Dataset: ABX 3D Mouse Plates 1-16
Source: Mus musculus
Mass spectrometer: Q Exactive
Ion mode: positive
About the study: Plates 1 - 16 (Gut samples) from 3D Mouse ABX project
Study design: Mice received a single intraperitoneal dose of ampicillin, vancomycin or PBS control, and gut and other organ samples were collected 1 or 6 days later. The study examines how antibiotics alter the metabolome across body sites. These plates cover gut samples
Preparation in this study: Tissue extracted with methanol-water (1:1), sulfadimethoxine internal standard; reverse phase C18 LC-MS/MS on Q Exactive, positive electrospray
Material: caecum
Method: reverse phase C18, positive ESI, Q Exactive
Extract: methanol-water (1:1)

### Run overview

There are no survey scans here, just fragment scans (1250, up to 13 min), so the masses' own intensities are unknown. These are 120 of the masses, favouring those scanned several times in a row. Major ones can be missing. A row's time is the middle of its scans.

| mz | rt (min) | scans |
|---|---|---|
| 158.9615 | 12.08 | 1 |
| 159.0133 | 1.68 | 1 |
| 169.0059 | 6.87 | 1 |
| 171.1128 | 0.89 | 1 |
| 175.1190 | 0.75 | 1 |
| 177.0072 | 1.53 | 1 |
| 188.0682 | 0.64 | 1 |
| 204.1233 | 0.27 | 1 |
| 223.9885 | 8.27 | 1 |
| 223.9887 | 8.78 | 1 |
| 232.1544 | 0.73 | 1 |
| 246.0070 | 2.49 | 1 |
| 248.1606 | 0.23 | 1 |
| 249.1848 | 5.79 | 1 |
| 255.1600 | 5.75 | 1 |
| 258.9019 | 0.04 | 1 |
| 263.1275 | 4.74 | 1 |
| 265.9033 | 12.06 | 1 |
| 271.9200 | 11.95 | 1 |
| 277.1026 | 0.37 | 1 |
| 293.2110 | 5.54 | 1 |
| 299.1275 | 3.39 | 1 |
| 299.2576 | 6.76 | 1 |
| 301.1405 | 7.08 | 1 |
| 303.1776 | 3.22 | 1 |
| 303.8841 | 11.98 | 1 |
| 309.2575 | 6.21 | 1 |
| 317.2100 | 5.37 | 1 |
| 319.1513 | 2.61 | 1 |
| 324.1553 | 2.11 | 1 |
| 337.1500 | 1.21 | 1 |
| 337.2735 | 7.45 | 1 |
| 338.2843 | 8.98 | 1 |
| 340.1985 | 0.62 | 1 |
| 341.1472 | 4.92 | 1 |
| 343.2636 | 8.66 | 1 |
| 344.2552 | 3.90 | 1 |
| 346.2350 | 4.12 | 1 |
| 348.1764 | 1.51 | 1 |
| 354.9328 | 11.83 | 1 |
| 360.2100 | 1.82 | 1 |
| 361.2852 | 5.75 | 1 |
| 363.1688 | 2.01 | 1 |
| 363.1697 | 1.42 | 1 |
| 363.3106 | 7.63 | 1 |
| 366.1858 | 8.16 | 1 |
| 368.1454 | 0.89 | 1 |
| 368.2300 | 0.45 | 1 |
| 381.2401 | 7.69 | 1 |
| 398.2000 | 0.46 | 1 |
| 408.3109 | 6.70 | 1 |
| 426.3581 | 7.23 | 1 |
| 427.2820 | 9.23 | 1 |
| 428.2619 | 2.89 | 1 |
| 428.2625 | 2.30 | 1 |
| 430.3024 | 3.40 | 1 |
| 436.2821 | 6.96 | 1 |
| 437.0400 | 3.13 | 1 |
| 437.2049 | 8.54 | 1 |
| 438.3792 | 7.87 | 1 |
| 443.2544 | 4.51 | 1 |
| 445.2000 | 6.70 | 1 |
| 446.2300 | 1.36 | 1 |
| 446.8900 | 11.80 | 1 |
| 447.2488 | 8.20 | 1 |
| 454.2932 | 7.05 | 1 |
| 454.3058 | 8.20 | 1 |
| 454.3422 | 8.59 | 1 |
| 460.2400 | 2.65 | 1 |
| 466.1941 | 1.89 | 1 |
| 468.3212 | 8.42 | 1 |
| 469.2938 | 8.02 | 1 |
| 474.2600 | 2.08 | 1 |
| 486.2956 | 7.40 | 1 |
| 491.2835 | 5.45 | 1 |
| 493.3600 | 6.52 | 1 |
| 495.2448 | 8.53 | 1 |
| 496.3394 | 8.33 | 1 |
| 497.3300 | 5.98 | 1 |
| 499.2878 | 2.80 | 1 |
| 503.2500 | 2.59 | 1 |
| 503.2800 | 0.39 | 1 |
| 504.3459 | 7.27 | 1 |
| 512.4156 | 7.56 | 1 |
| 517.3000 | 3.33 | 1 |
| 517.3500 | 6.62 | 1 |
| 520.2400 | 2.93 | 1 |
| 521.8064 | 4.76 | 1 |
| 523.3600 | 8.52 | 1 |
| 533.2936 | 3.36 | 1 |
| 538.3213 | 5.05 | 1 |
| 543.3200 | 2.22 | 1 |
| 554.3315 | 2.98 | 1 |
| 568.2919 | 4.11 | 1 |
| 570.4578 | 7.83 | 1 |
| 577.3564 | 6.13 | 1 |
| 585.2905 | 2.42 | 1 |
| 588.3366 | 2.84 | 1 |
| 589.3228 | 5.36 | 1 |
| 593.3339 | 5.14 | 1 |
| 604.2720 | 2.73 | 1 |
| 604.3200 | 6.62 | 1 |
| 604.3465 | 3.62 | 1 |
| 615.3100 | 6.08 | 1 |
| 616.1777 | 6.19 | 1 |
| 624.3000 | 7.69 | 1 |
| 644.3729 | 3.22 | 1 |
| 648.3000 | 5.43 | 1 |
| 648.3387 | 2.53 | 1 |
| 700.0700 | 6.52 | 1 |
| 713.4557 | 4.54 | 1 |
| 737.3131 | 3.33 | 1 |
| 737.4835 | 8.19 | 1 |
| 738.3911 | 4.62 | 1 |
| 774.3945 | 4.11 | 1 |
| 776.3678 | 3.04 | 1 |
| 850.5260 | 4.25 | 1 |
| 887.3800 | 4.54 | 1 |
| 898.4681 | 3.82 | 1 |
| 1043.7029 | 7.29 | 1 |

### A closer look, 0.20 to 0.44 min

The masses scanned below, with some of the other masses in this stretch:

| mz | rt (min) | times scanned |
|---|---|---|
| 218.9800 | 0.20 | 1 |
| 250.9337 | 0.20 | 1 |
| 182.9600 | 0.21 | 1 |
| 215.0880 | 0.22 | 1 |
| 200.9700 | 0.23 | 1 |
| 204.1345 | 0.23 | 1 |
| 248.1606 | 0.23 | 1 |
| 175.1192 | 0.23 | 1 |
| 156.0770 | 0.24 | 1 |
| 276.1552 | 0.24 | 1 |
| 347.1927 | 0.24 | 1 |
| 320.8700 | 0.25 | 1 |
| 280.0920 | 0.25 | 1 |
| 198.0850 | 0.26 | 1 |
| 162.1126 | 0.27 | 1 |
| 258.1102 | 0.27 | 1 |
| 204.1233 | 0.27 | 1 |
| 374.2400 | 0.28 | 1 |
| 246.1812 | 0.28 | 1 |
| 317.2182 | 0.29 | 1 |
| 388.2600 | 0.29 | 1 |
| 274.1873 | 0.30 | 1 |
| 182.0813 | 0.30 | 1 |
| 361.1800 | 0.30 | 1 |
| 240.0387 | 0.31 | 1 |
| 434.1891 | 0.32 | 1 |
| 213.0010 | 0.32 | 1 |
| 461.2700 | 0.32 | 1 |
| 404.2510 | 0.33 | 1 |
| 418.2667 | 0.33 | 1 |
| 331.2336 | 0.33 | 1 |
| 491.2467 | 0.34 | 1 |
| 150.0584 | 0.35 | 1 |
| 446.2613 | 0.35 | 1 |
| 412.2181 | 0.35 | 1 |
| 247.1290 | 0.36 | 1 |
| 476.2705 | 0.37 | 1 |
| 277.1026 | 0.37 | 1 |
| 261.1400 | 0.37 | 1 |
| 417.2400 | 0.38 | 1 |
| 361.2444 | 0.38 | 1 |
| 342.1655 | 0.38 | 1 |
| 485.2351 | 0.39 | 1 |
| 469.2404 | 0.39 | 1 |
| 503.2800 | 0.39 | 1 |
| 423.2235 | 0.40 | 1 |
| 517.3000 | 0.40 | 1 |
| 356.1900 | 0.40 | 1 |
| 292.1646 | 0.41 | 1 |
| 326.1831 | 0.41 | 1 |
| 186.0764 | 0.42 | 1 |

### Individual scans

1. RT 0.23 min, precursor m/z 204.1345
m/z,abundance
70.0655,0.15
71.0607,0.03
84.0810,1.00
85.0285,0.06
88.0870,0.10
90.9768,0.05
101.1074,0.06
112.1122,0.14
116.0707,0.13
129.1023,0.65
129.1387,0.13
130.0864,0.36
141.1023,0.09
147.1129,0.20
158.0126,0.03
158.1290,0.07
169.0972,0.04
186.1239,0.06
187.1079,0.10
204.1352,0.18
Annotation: The ion is C8H18N3O3+. Confidence 1.00. Likely class: Carboxylic acids and derivatives.
Peak assignments:
  m/z 70.0655 C4H8N+
  m/z 84.0810 C5H10N+
  m/z 85.0285 C4H5O2+
  m/z 88.0870 C3H10N3+
  m/z 101.1074 C5H13N2+
  m/z 112.1122 C7H14N+ loss of CH4N2O3
  m/z 116.0707 C5H10NO2+ loss of C3H8N2O
  m/z 129.1387 C7H17N2+ loss of CHNO3
  m/z 130.0864 C6H12NO2+ loss of C2H6N2O
  m/z 141.1023 C7H13N2O+ loss of CH5NO2
  m/z 147.1129 C6H15N2O2+ loss of C2H3NO
  m/z 158.1290 C7H16N3O+ loss of CH2O2
  m/z 186.1239 C8H16N3O2+ loss of H2O
  m/z 187.1079 C8H15N2O3+ loss of NH3
  m/z 204.1352 C8H18N3O3+ precursor

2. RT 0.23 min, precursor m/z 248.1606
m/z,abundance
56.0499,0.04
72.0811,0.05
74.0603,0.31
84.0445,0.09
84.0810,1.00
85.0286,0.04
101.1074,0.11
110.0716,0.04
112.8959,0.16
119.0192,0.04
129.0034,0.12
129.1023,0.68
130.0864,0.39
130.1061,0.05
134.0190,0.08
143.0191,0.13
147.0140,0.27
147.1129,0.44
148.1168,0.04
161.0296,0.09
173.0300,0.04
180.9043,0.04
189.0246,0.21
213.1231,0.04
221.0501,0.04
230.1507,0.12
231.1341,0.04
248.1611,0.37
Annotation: Ion C10H22N3O4+, likely [M+H]+ of C10H21N3O4; structure open. Confidence 0.98. Likely class: Carboxylic acids and derivatives.
Possible structures for C10H21N3O4 [M+H]+ (probability):
  39% Thr-Lys, CC(O)C(N)C(=O)NC(CCCCN)C(=O)O
  7% Lysyl threonine, CC(O)C(NC(=O)C(N)CCCCN)C(=O)O
  54% other
Peak assignments:
  m/z 56.0499 C3H6N+
  m/z 72.0811 C4H10N+
  m/z 74.0603 C3H8NO+
  m/z 84.0445 C4H6NO+
  m/z 84.0810 C5H10N+
  m/z 85.0286 C4H5O2+
  m/z 101.1074 C5H13N2+
  m/z 110.0716 C5H8N3+
  m/z 130.0864 C6H12NO2+
  m/z 147.1129 C6H15N2O2+
  m/z 213.1231 C10H17N2O3+ loss of H2O + NH3
  m/z 230.1507 C10H20N3O3+ loss of H2O
  m/z 231.1341 C10H19N2O4+ loss of NH3
  m/z 248.1611 C10H22N3O4+ precursor

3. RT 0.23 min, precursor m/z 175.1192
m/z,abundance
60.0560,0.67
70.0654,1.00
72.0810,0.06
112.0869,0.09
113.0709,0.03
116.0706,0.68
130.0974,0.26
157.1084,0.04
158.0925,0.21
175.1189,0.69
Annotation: Putatively Arginine (C6H14N4O2, [M+H]+): N=C(N)NCCCC(N)C(=O)O. Belongs to Organic acids and derivatives > Carboxylic acids and derivatives.
Peak assignments:
  m/z 70.0654 C4H8N+
  m/z 72.0810 C4H10N+
  m/z 112.0869 C5H10N3+ loss of CH5NO2
  m/z 113.0709 C5H9N2O+ loss of CH6N2O
  m/z 116.0706 C5H10NO2+ loss of CH5N3
  m/z 130.0974 C5H12N3O+ loss of CH3NO
  m/z 157.1084 C6H13N4O+ loss of H2O
  m/z 158.0925 C6H12N3O2+ loss of NH3
  m/z 175.1189 C6H15N4O2+ precursor

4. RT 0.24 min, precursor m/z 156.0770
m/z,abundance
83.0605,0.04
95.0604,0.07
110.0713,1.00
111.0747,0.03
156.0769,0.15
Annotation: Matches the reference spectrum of histidine. Formula C6H9N3O2, ion [M+H]+, structure NC(Cc1cnc[nH]1)C(=O)O. Class: Organic acids and derivatives > Carboxylic acids and derivatives.
Peak assignments:
  m/z 83.0605 C4H7N2+ loss of C2H3NO2
  m/z 95.0604 C5H7N2+ loss of CH3NO2
  m/z 110.0713 C5H8N3+ histidine immonium
  m/z 156.0769 C6H10N3O2+ precursor

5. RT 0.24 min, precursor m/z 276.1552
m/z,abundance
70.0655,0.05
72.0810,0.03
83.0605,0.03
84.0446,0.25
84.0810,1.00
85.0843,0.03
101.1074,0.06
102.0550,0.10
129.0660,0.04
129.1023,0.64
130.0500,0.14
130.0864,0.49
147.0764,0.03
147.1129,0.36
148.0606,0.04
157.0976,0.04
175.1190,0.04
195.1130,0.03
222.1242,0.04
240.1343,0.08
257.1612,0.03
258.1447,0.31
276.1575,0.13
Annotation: Ion C11H22N3O5+, likely [M+H]+ of C11H21N3O5; structure open. Confidence 0.99. Likely class: Carboxylic acids and derivatives.
Possible structures for C11H21N3O5 [M+H]+ (probability):
  44% H-Glu-Lys-OH, NCCCCC(NC(=O)C(N)CCC(=O)O)C(=O)O
  20% gamma-Glutamyllysine, NCCCCC(NC(=O)CCC(N)C(=O)O)C(=O)O
  11% lysylglutamic acid, NCCCCC(N)C(=O)NC(CCC(=O)O)C(=O)O
  25% other
Peak assignments:
  m/z 70.0655 C4H8N+
  m/z 84.0446 C4H6NO+
  m/z 84.0810 C5H10N+
  m/z 101.1074 C5H13N2+
  m/z 102.0550 C4H8NO2+
  m/z 129.0660 C5H9N2O2+
  m/z 130.0500 C5H8NO3+
  m/z 130.0864 C6H12NO2+
  m/z 147.1129 C6H15N2O2+
  m/z 240.1343 C11H18N3O3+ loss of 2 H2O
  m/z 258.1447 C11H20N3O4+ loss of H2O
  m/z 276.1575 C11H22N3O5+ precursor

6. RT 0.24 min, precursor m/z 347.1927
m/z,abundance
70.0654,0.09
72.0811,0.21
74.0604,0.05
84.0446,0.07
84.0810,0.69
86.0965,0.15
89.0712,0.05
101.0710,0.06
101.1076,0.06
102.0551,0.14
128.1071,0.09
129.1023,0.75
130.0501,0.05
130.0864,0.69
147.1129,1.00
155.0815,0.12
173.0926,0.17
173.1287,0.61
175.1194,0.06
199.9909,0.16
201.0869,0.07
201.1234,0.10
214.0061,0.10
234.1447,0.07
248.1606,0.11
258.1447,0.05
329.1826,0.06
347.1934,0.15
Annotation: Ion C14H27N4O6+, likely [M+H]+ of C14H26N4O6; structure open. Confidence 0.88.
Peak assignments:
  m/z 70.0654 C4H8N+
  m/z 72.0811 C4H10N+
  m/z 74.0604 C3H8NO+
  m/z 84.0446 C4H6NO+
  m/z 84.0810 C5H10N+
  m/z 86.0965 C5H12N+
  m/z 89.0712 C3H9N2O+
  m/z 101.0710 C4H9N2O+
  m/z 101.1076 C5H13N2+
  m/z 102.0551 C4H8NO2+
  m/z 128.1071 C7H14NO+
  m/z 130.0501 C5H8NO3+
  m/z 130.0864 C6H12NO2+
  m/z 147.1129 C6H15N2O2+
  m/z 155.0815 C7H11N2O2+
  m/z 173.0926 C7H13N2O3+
  m/z 173.1287 C8H17N2O2+
  m/z 175.1194 C6H15N4O2+
  m/z 201.0869 C8H13N2O4+
  m/z 201.1234 C9H17N2O3+
  m/z 234.1447 C9H20N3O4+
  m/z 248.1606 C10H22N3O4+ loss of C4H5NO2
  m/z 258.1447 C11H20N3O4+ loss of C3H7NO2
  m/z 329.1826 C14H25N4O5+ loss of H2O
  m/z 347.1934 C14H27N4O6+ precursor

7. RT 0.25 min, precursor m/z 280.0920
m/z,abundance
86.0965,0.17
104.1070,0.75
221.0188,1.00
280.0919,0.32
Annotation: [M+Na]+ of C8H20NO6P: Glycero-3-phosphocholine, C[N+](C)(C)CCOP(=O)([O-])OCC(O)CO. Confidence 0.98. Likely class: Glycerophospholipids.
Possible structures for C8H20NO6P [M+Na]+ (probability):
  98% Glycero-3-phosphocholine, C[N+](C)(C)CCOP(=O)([O-])OCC(O)CO
  2% other
Peak assignments:
  m/z 86.0965 C5H12N+
  m/z 104.1070 C5H14NO+ choline
  m/z 221.0188 C5H11NaO6P+ loss of C3H9N
  m/z 280.0919 C8H20NNaO6P+ precursor

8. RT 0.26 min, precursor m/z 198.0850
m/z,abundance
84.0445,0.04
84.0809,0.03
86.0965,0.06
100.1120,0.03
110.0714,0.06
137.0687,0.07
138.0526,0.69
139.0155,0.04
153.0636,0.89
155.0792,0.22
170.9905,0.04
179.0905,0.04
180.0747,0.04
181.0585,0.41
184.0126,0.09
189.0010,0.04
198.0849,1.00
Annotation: C6H13N3O3, seen as [M+Na]+. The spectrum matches Citrulline, NC(=O)NCCCC(N)C(=O)O (MSI level 2). Compound class: Carboxylic acids and derivatives.
Peak assignments:
  m/z 137.0687 C5H10N2NaO+ loss of CH3NO2
  m/z 138.0526 C5H9NNaO2+ loss of CH4N2O
  m/z 153.0636 C5H10N2NaO2+ loss of CH3NO
  m/z 155.0792 C5H12N2NaO2+ loss of HNCO
  m/z 180.0747 C6H11N3NaO2+ loss of H2O
  m/z 181.0585 C6H10N2NaO3+ loss of NH3
  m/z 198.0849 C6H13N3NaO3+ precursor

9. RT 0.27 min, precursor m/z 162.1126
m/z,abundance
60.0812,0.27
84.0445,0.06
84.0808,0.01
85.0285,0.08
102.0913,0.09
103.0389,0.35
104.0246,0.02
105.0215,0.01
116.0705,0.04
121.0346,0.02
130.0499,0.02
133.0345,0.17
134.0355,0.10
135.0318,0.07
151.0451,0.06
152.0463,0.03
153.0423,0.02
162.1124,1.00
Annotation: The ion is C7H16NO3+. Confidence 1.00. Likely class: Organonitrogen compounds.
Peak assignments:
  m/z 60.0812 C3H10N+
  m/z 84.0445 C4H6NO+
  m/z 85.0285 C4H5O2+
  m/z 102.0913 C5H12NO+ loss of C2H4O2
  m/z 103.0389 C4H7O3+ loss of C3H9N
  m/z 116.0705 C5H10NO2+ loss of C2H6O
  m/z 162.1124 C7H16NO3+ precursor

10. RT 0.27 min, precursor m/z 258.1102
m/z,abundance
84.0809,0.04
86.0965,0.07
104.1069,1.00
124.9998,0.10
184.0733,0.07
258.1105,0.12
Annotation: Appears at about the same time as scan 7, and the two masses fit one molecule, C8H20NO6P, as [M+Na]+ there and [M+H]+ here. Without that clue: Glycero-3-phosphocholine, C8H21NO6P, [M]+, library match (level 2). SMILES O(CC(O)CO)P(=O)(O)OCC[N+](C)(C)C. Compound class: Lipids and lipid-like molecules / Glycerophospholipids.
Peak assignments:
  m/z 86.0965 C5H12N+
  m/z 104.1069 C5H14NO+
  m/z 124.9998 C2H6O4P+
  m/z 184.0733 C5H15NO4P+ loss of C3H6O2
  m/z 258.1105 C8H21NO6P+ precursor

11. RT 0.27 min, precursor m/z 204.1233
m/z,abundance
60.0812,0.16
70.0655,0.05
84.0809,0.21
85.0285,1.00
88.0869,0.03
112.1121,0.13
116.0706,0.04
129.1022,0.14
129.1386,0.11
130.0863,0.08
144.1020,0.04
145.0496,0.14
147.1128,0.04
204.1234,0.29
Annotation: The ion is C9H18NO4+. Confidence 1.00.
Peak assignments:
  m/z 60.0812 C3H10N+
  m/z 70.0655 C4H8N+
  m/z 84.0809 C5H10N+
  m/z 85.0285 C4H5O2+
  m/z 112.1121 C7H14N+ loss of C2H4O4
  m/z 116.0706 C5H10NO2+ loss of C4H8O2
  m/z 130.0863 C6H12NO2+ loss of C3H6O2
  m/z 145.0496 C6H9O4+ loss of C3H9N
  m/z 204.1234 C9H18NO4+ precursor

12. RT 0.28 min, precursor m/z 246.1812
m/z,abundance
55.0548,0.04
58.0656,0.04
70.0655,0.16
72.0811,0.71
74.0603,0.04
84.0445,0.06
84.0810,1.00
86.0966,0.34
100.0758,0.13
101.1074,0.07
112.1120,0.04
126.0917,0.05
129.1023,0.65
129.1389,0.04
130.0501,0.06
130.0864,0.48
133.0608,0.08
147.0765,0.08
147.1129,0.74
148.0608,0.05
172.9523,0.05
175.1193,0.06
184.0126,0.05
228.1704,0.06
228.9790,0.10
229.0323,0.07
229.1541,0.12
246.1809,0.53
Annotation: Ion C11H24N3O3+, likely [M+H]+ of C11H23N3O3; structure open. Confidence 0.94. Likely class: Carboxylic acids and derivatives.
Possible structures for C11H23N3O3 [M+H]+ (probability):
  39% Valyllysine, CC(C)C(N)C(=O)NC(CCCCN)C(=O)O
  5% Lysylvaline, CC(C)C(NC(=O)C(N)CCCCN)C(=O)O
  56% other
Peak assignments:
  m/z 55.0548 C4H7+
  m/z 70.0655 C4H8N+
  m/z 72.0811 C4H10N+
  m/z 84.0445 C4H6NO+
  m/z 84.0810 C5H10N+
  m/z 86.0966 C5H12N+
  m/z 100.0758 C5H10NO+
  m/z 101.1074 C5H13N2+
  m/z 126.0917 C7H12NO+
  m/z 130.0501 C5H8NO3+
  m/z 130.0864 C6H12NO2+
  m/z 133.0608 C4H9N2O3+
  m/z 147.0765 C5H11N2O3+ loss of C6H13N
  m/z 147.1129 C6H15N2O2+ loss of C5H9NO
  m/z 228.1704 C11H22N3O2+ loss of H2O
  m/z 229.1541 C11H21N2O3+ loss of NH3
  m/z 246.1809 C11H24N3O3+ precursor

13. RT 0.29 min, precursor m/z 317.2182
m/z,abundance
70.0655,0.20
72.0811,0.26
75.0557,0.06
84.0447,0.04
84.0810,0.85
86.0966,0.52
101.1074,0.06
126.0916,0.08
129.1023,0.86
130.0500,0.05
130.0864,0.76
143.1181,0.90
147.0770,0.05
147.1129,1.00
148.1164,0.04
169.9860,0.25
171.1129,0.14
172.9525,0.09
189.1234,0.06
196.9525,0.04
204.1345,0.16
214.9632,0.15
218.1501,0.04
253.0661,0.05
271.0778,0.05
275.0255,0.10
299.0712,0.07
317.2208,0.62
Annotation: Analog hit: isoleucylisoleucyllysine | CCC(C)C(N)C(=O)NC(C(=O)NC(CCCCN)C(=O)O)C(C)CC | [M+H]+ | delta -56.0626 | -C4H8. 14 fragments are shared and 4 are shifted. Ion C14H29N4O4+, neutral C14H28N4O4. The scaffold is a hypothesis.
Peak assignments:
  m/z 70.0655 C4H8N+
  m/z 72.0811 C4H10N+
  m/z 84.0447 C4H6NO+
  m/z 84.0810 C5H10N+
  m/z 86.0966 C5H12N+
  m/z 101.1074 C5H13N2+
  m/z 130.0500 C5H8NO3+
  m/z 130.0864 C6H12NO2+
  m/z 143.1181 C7H15N2O+
  m/z 147.1129 C6H15N2O2+
  m/z 171.1129 C8H15N2O2+
  m/z 204.1345 C8H18N3O3+
  m/z 317.2208 C14H29N4O4+ precursor

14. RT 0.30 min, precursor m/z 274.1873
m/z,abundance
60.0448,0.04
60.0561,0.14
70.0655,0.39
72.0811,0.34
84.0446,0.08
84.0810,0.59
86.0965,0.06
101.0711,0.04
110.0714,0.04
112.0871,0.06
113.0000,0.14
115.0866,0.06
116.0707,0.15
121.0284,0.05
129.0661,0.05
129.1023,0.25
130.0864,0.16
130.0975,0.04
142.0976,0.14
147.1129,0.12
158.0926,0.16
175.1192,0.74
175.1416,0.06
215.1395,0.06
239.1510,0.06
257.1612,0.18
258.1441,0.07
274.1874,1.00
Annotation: Ion C11H24N5O3+, likely [M+H]+ of C11H23N5O3; structure open. Confidence 0.95. Likely class: Carboxylic acids and derivatives.
Possible structures for C11H23N5O3 [M+H]+ (probability):
  6% Arg-Val, CC(C)C(NC(=O)C(N)CCCNC(=N)N)C(=O)O
  4% Valylarginine, CC(C)C(N)C(=O)NC(CCCNC(=N)N)C(=O)O
  90% other
Peak assignments:
  m/z 60.0448 C2H6NO+
  m/z 70.0655 C4H8N+
  m/z 72.0811 C4H10N+
  m/z 84.0446 C4H6NO+
  m/z 84.0810 C5H10N+
  m/z 86.0965 C5H12N+
  m/z 101.0711 C4H9N2O+
  m/z 110.0714 C5H8N3+
  m/z 112.0871 C5H10N3+
  m/z 115.0866 C5H11N2O+
  m/z 116.0707 C5H10NO2+
  m/z 121.0284 C7H5O2+
  m/z 129.0661 C5H9N2O2+
  m/z 130.0864 C6H12NO2+
  m/z 130.0975 C5H12N3O+
  m/z 142.0976 C6H12N3O+
  m/z 147.1129 C6H15N2O2+
  m/z 158.0926 C6H12N3O2+
  m/z 175.1192 C6H15N4O2+ loss of C5H9NO
  m/z 215.1395 C10H19N2O3+ loss of CH5N3
  m/z 239.1510 C11H19N4O2+ loss of H2O + NH3
  m/z 257.1612 C11H21N4O3+ loss of NH3
  m/z 274.1874 C11H24N5O3+ precursor

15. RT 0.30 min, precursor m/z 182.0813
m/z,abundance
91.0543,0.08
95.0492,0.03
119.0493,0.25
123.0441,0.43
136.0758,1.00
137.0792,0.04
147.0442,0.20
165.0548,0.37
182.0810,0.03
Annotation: Level 2: Tyrosine | C9H11NO3 | [M+H]+ | c1cc(CC(N)C(=O)O)ccc1O. Belongs to Organic acids and derivatives / Carboxylic acids and derivatives.
Peak assignments:
  m/z 91.0543 C7H7+ loss of C2H5NO3
  m/z 95.0492 C6H7O+ loss of C3H5NO2
  m/z 119.0493 C8H7O+ loss of CH5NO2
  m/z 123.0441 C7H7O2+ loss of C2H5NO
  m/z 136.0758 C8H10NO+ loss of CH2O2
  m/z 147.0442 C9H7O2+ loss of H2O + NH3
  m/z 165.0548 C9H9O3+ loss of NH3
  m/z 182.0810 C9H12NO3+ precursor

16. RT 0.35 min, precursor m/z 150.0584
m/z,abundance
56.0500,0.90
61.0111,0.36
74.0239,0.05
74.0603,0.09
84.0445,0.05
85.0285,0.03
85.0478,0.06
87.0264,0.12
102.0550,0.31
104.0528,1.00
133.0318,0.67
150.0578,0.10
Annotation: Putatively Methionine (C5H11NO2S, [M+H]+): CSCCC(N)C(=O)O. Belongs to Organic acids and derivatives / Carboxylic acids and derivatives.
Peak assignments:
  m/z 56.0500 C3H6N+ loss of C2H6O2S
  m/z 61.0111 C2H5S+ loss of C3H7NO2
  m/z 74.0239 C2H4NO2+ loss of C3H8S
  m/z 74.0603 C3H8NO+ loss of C2H4OS
  m/z 84.0445 C4H6NO+
  m/z 85.0285 C4H5O2+
  m/z 87.0264 C4H7S+ loss of CH5NO2
  m/z 102.0550 C4H8NO2+ loss of CH4S
  m/z 104.0528 C4H10NS+ loss of CH2O2
  m/z 133.0318 C5H9O2S+ loss of NH3
  m/z 150.0578 C5H12NO2S+ precursor

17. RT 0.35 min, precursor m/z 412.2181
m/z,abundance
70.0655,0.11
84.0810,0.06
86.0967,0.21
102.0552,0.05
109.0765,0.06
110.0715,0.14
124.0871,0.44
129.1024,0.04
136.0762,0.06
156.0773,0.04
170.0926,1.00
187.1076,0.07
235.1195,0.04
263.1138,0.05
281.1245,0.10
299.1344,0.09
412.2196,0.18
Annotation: Ion C18H30N5O6+, likely [M+H]+ of C18H29N5O6; structure open. Confidence 0.98. Likely class: Polypeptides.
Possible structures for C18H29N5O6 [M+H]+ (probability):
  8% CCC(C)C(N)C(=O)NC(CCC(=O)O)C(=O)NC(Cc1cn(C)cn1)C(=O)O (in silico)
  6% CC(C)CC(N)C(=O)NC(CCC(=O)O)C(=O)NC(Cc1cn(C)cn1)C(=O)O (in silico)
  86% other
Peak assignments:
  m/z 70.0655 C4H8N+
  m/z 84.0810 C5H10N+
  m/z 86.0967 C5H12N+
  m/z 102.0552 C4H8NO2+
  m/z 109.0765 C6H9N2+
  m/z 110.0715 C5H8N3+
  m/z 124.0871 C6H10N3+
  m/z 136.0762 C8H10NO+
  m/z 170.0926 C7H12N3O2+
  m/z 187.1076 C8H15N2O3+
  m/z 235.1195 C11H15N4O2+
  m/z 263.1138 C12H15N4O3+
  m/z 281.1245 C12H17N4O4+
  m/z 299.1344 C12H19N4O5+
  m/z 412.2196 C18H30N5O6+ precursor

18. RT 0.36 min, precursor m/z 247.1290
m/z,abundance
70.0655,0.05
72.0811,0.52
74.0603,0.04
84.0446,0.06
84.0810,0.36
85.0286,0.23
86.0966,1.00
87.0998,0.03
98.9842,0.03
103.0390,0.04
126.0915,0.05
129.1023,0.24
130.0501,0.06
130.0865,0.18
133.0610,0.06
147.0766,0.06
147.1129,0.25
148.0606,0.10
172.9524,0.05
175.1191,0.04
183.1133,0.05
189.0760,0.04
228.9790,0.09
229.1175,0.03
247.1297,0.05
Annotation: Ion C10H19N2O5+, likely [M+H]+ of C10H18N2O5; structure open. Confidence 0.95. Likely class: Carboxylic acids and derivatives.
Peak assignments:
  m/z 70.0655 C4H8N+
  m/z 72.0811 C4H10N+
  m/z 74.0603 C3H8NO+
  m/z 84.0446 C4H6NO+
  m/z 84.0810 C5H10N+
  m/z 85.0286 C4H5O2+
  m/z 86.0966 C5H12N+
  m/z 126.0915 C7H12NO+
  m/z 130.0501 C5H8NO3+
  m/z 130.0865 C6H12NO2+
  m/z 133.0610 C4H9N2O3+
  m/z 147.0766 C5H11N2O3+
  m/z 147.1129 C6H15N2O2+
  m/z 148.0606 C5H10NO4+ loss of C5H9NO
  m/z 183.1133 C9H15N2O2+ loss of CH2O2 + H2O
  m/z 247.1297 C10H19N2O5+ precursor

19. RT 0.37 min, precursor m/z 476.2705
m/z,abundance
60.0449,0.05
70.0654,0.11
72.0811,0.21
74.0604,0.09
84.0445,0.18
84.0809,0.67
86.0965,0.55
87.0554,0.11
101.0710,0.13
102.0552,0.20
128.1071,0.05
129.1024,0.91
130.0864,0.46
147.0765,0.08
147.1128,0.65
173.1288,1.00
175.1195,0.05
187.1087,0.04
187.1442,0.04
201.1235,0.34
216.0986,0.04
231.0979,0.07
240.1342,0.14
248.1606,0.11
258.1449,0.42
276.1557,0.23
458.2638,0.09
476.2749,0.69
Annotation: Ion C20H38N5O8+, likely [M+H]+ of C20H37N5O8; structure open. Confidence 0.94. Likely class: Polypeptides.
Possible structures for C20H37N5O8 [M+H]+ (probability):
  6% CC(C)CC(NC(=O)C(N)CO)C(=O)NC(CCC(=O)O)C(=O)NC(CCCCN)C(=O)O (in silico)
  4% CCC(C)C(NC(=O)C(N)CO)C(=O)NC(CCC(=O)O)C(=O)NC(CCCCN)C(=O)O (in silico)
  3% CC(C)CC(N)C(=O)NC(CO)C(=O)NC(CCC(=O)O)C(=O)NC(CCCCN)C(=O)O (in silico)
  87% other
Peak assignments:
  m/z 60.0449 C2H6NO+
  m/z 70.0654 C4H8N+
  m/z 72.0811 C4H10N+
  m/z 74.0604 C3H8NO+
  m/z 84.0445 C4H6NO+
  m/z 84.0809 C5H10N+
  m/z 86.0965 C5H12N+
  m/z 87.0554 C3H7N2O+
  m/z 101.0710 C4H9N2O+
  m/z 102.0552 C4H8NO2+
  m/z 128.1071 C7H14NO+
  m/z 130.0864 C6H12NO2+
  m/z 147.0765 C5H11N2O3+
  m/z 147.1128 C6H15N2O2+
  m/z 173.1288 C8H17N2O2+
  m/z 175.1195 C6H15N4O2+
  m/z 187.1087 C8H15N2O3+
  m/z 187.1442 C9H19N2O2+
  m/z 201.1235 C9H17N2O3+
  m/z 216.0986 C8H14N3O4+
  m/z 231.0979 C9H15N2O5+
  m/z 240.1342 C11H18N3O3+
  m/z 248.1606 C10H22N3O4+
  m/z 258.1449 C11H20N3O4+
  m/z 276.1557 C11H22N3O5+
  m/z 476.2749 C20H38N5O8+ precursor

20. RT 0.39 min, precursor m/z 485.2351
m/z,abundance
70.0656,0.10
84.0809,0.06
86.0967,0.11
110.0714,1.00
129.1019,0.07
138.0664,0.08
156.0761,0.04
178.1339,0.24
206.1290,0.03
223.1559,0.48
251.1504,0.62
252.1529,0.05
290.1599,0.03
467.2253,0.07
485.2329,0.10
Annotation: Ion C20H33N6O8+, likely [M+H]+ of C20H32N6O8; structure open. Confidence 0.99. Likely class: Polypeptides.
Possible structures for C20H32N6O8 [M+H]+ (probability):
  9% CC(C)CC(NC(=O)C(N)Cc1cnc[nH]1)C(=O)NC(C(=O)NC(CC(=O)O)C(=O)O)C(C)O (in silico)
  4% CCC(C)C(NC(=O)C(N)Cc1cnc[nH]1)C(=O)NC(C(=O)NC(CC(=O)O)C(=O)O)C(C)O (in silico)
  87% other
Peak assignments:
  m/z 70.0656 C4H8N+
  m/z 84.0809 C5H10N+
  m/z 86.0967 C5H12N+
  m/z 110.0714 C5H8N3+
  m/z 138.0664 C6H8N3O+
  m/z 156.0761 C6H10N3O2+
  m/z 178.1339 C10H16N3+
  m/z 223.1559 C11H19N4O+
  m/z 251.1504 C12H19N4O2+
  m/z 467.2253 C20H31N6O7+ loss of H2O
  m/z 485.2329 C20H33N6O8+ precursor

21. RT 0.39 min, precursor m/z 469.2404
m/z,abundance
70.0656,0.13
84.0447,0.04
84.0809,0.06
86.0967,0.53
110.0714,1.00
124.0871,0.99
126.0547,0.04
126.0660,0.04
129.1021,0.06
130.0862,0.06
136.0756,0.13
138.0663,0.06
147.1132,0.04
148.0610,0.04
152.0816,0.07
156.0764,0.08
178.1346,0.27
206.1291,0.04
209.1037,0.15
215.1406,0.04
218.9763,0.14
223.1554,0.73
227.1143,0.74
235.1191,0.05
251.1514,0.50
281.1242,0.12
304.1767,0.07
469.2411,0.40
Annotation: Ion C20H33N6O7+, likely [M+H]+ of C20H32N6O7; structure open. Confidence 0.96. Likely class: Polypeptides.
Possible structures for C20H32N6O7 [M+H]+ (probability):
  21% CCC(C)C(N)C(=O)NC(CCC(=O)O)C(=O)NC(Cc1cn(C)cn1)C(=O)NCC(=O)O (in silico)
  79% other
Peak assignments:
  m/z 70.0656 C4H8N+
  m/z 84.0809 C5H10N+
  m/z 86.0967 C5H12N+
  m/z 110.0714 C5H8N3+
  m/z 124.0871 C6H10N3+
  m/z 130.0862 C6H12NO2+
  m/z 136.0756 C8H10NO+
  m/z 138.0663 C6H8N3O+
  m/z 147.1132 C6H15N2O2+
  m/z 152.0816 C7H10N3O+
  m/z 156.0764 C6H10N3O2+
  m/z 178.1346 C10H16N3+
  m/z 206.1291 C11H16N3O+
  m/z 209.1037 C9H13N4O2+
  m/z 223.1554 C11H19N4O+
  m/z 227.1143 C9H15N4O3+
  m/z 235.1191 C11H15N4O2+
  m/z 251.1514 C12H19N4O2+
  m/z 281.1242 C12H17N4O4+
  m/z 469.2411 C20H33N6O7+ precursor

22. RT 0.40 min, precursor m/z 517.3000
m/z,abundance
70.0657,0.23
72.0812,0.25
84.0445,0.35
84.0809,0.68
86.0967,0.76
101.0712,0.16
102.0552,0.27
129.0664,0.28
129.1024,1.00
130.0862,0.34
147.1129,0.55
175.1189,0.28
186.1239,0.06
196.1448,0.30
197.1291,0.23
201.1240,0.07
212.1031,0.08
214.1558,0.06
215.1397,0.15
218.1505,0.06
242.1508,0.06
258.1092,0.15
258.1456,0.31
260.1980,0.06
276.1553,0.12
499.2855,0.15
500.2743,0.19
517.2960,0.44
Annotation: Level 3: related to the [M+H]+ ion of glutaminylleucyllysine, CC(C)CC(NC(=O)C(N)CCC(N)=O)C(=O)NC(CCCCN)C(=O)O, with +C5H7NO3 (+129.0426 Da). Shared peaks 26, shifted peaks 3. Ion C22H41N6O8+, neutral C22H40N6O8. Reads as a glutamyl residue added. The link is tentative.
Peak assignments:
  m/z 70.0657 C4H8N+
  m/z 72.0812 C4H10N+
  m/z 84.0445 C4H6NO+
  m/z 84.0809 C5H10N+
  m/z 86.0967 C5H12N+
  m/z 101.0712 C4H9N2O+
  m/z 102.0552 C4H8NO2+
  m/z 129.0664 C5H9N2O2+
  m/z 130.0862 C6H12NO2+
  m/z 147.1129 C6H15N2O2+
  m/z 175.1189 C6H15N4O2+
  m/z 196.1448 C10H18N3O+
  m/z 197.1291 C10H17N2O2+
  m/z 201.1240 C9H17N2O3+
  m/z 212.1031 C9H14N3O3+
  m/z 214.1558 C10H20N3O2+
  m/z 215.1397 C10H19N2O3+
  m/z 242.1508 C11H20N3O3+
  m/z 258.1092 C10H16N3O5+
  m/z 258.1456 C11H20N3O4+
  m/z 260.1980 C12H26N3O3+
  m/z 276.1553 C11H22N3O5+
  m/z 517.2960 C22H41N6O8+ precursor

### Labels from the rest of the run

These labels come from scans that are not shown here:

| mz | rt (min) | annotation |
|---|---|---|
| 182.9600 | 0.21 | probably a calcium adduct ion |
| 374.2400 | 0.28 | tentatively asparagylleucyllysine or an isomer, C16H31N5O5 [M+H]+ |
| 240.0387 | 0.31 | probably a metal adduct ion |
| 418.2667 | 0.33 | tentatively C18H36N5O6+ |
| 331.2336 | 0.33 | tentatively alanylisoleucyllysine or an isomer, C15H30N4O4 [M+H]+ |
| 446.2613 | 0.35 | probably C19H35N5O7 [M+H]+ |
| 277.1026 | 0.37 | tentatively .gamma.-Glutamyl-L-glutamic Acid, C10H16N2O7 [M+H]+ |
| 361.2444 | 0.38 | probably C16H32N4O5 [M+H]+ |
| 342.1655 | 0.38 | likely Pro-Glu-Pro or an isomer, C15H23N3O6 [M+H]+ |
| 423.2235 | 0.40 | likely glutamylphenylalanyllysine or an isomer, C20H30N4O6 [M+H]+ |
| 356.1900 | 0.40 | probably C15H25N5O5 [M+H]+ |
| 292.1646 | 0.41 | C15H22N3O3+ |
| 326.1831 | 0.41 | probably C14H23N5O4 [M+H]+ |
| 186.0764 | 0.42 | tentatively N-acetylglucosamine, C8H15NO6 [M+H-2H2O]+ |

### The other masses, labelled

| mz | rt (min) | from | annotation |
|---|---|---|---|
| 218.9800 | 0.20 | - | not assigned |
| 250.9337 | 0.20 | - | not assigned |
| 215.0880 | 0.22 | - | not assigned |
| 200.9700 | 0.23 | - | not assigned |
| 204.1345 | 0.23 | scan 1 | C8H18N3O3+ |
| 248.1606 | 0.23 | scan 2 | probably C10H21N3O4 [M+H]+ |
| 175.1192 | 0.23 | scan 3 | putatively Arginine, C6H14N4O2 [M+H]+ |
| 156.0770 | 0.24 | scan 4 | putatively histidine, C6H9N3O2 [M+H]+ |
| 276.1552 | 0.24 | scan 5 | probably C11H21N3O5 [M+H]+ |
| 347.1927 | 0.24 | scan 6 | probably C14H26N4O6 [M+H]+ |
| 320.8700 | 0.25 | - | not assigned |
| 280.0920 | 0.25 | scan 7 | Glycero-3-phosphocholine, C8H20NO6P [M+Na]+ |
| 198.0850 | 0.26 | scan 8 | putatively Citrulline, C6H13N3O3 [M+Na]+ |
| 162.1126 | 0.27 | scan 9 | C7H16NO3+ |
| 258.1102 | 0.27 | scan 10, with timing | putatively Glycero-3-phosphocholine, C8H21NO6P [M]+, though it may just be [M+H]+ of the molecule that gives 280.0920 (Glycero-3-phosphocholine) |
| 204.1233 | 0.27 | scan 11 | C9H18NO4+ |
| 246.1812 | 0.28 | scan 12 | probably C11H23N3O3 [M+H]+ |
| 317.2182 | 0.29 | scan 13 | probably C14H28N4O4 [M+H]+ |
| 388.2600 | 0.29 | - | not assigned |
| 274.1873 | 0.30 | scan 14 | probably C11H23N5O3 [M+H]+ |
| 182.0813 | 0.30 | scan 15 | putatively Tyrosine, C9H11NO3 [M+H]+ |
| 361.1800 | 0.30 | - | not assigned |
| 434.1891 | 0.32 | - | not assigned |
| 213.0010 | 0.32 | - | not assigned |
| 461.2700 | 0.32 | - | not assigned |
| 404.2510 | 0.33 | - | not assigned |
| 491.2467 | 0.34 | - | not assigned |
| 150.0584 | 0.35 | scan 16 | putatively Methionine, C5H11NO2S [M+H]+ |
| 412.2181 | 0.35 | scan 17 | probably C18H29N5O6 [M+H]+ |
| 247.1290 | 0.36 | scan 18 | probably C10H18N2O5 [M+H]+ |
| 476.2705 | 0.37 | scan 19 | probably C20H37N5O8 [M+H]+ |
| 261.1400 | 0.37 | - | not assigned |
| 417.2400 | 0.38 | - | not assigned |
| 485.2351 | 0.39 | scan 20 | probably C20H32N6O8 [M+H]+ |
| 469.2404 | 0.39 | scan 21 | probably C20H32N6O7 [M+H]+ |
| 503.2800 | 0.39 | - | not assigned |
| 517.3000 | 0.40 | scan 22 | probably C22H40N6O8 [M+H]+ |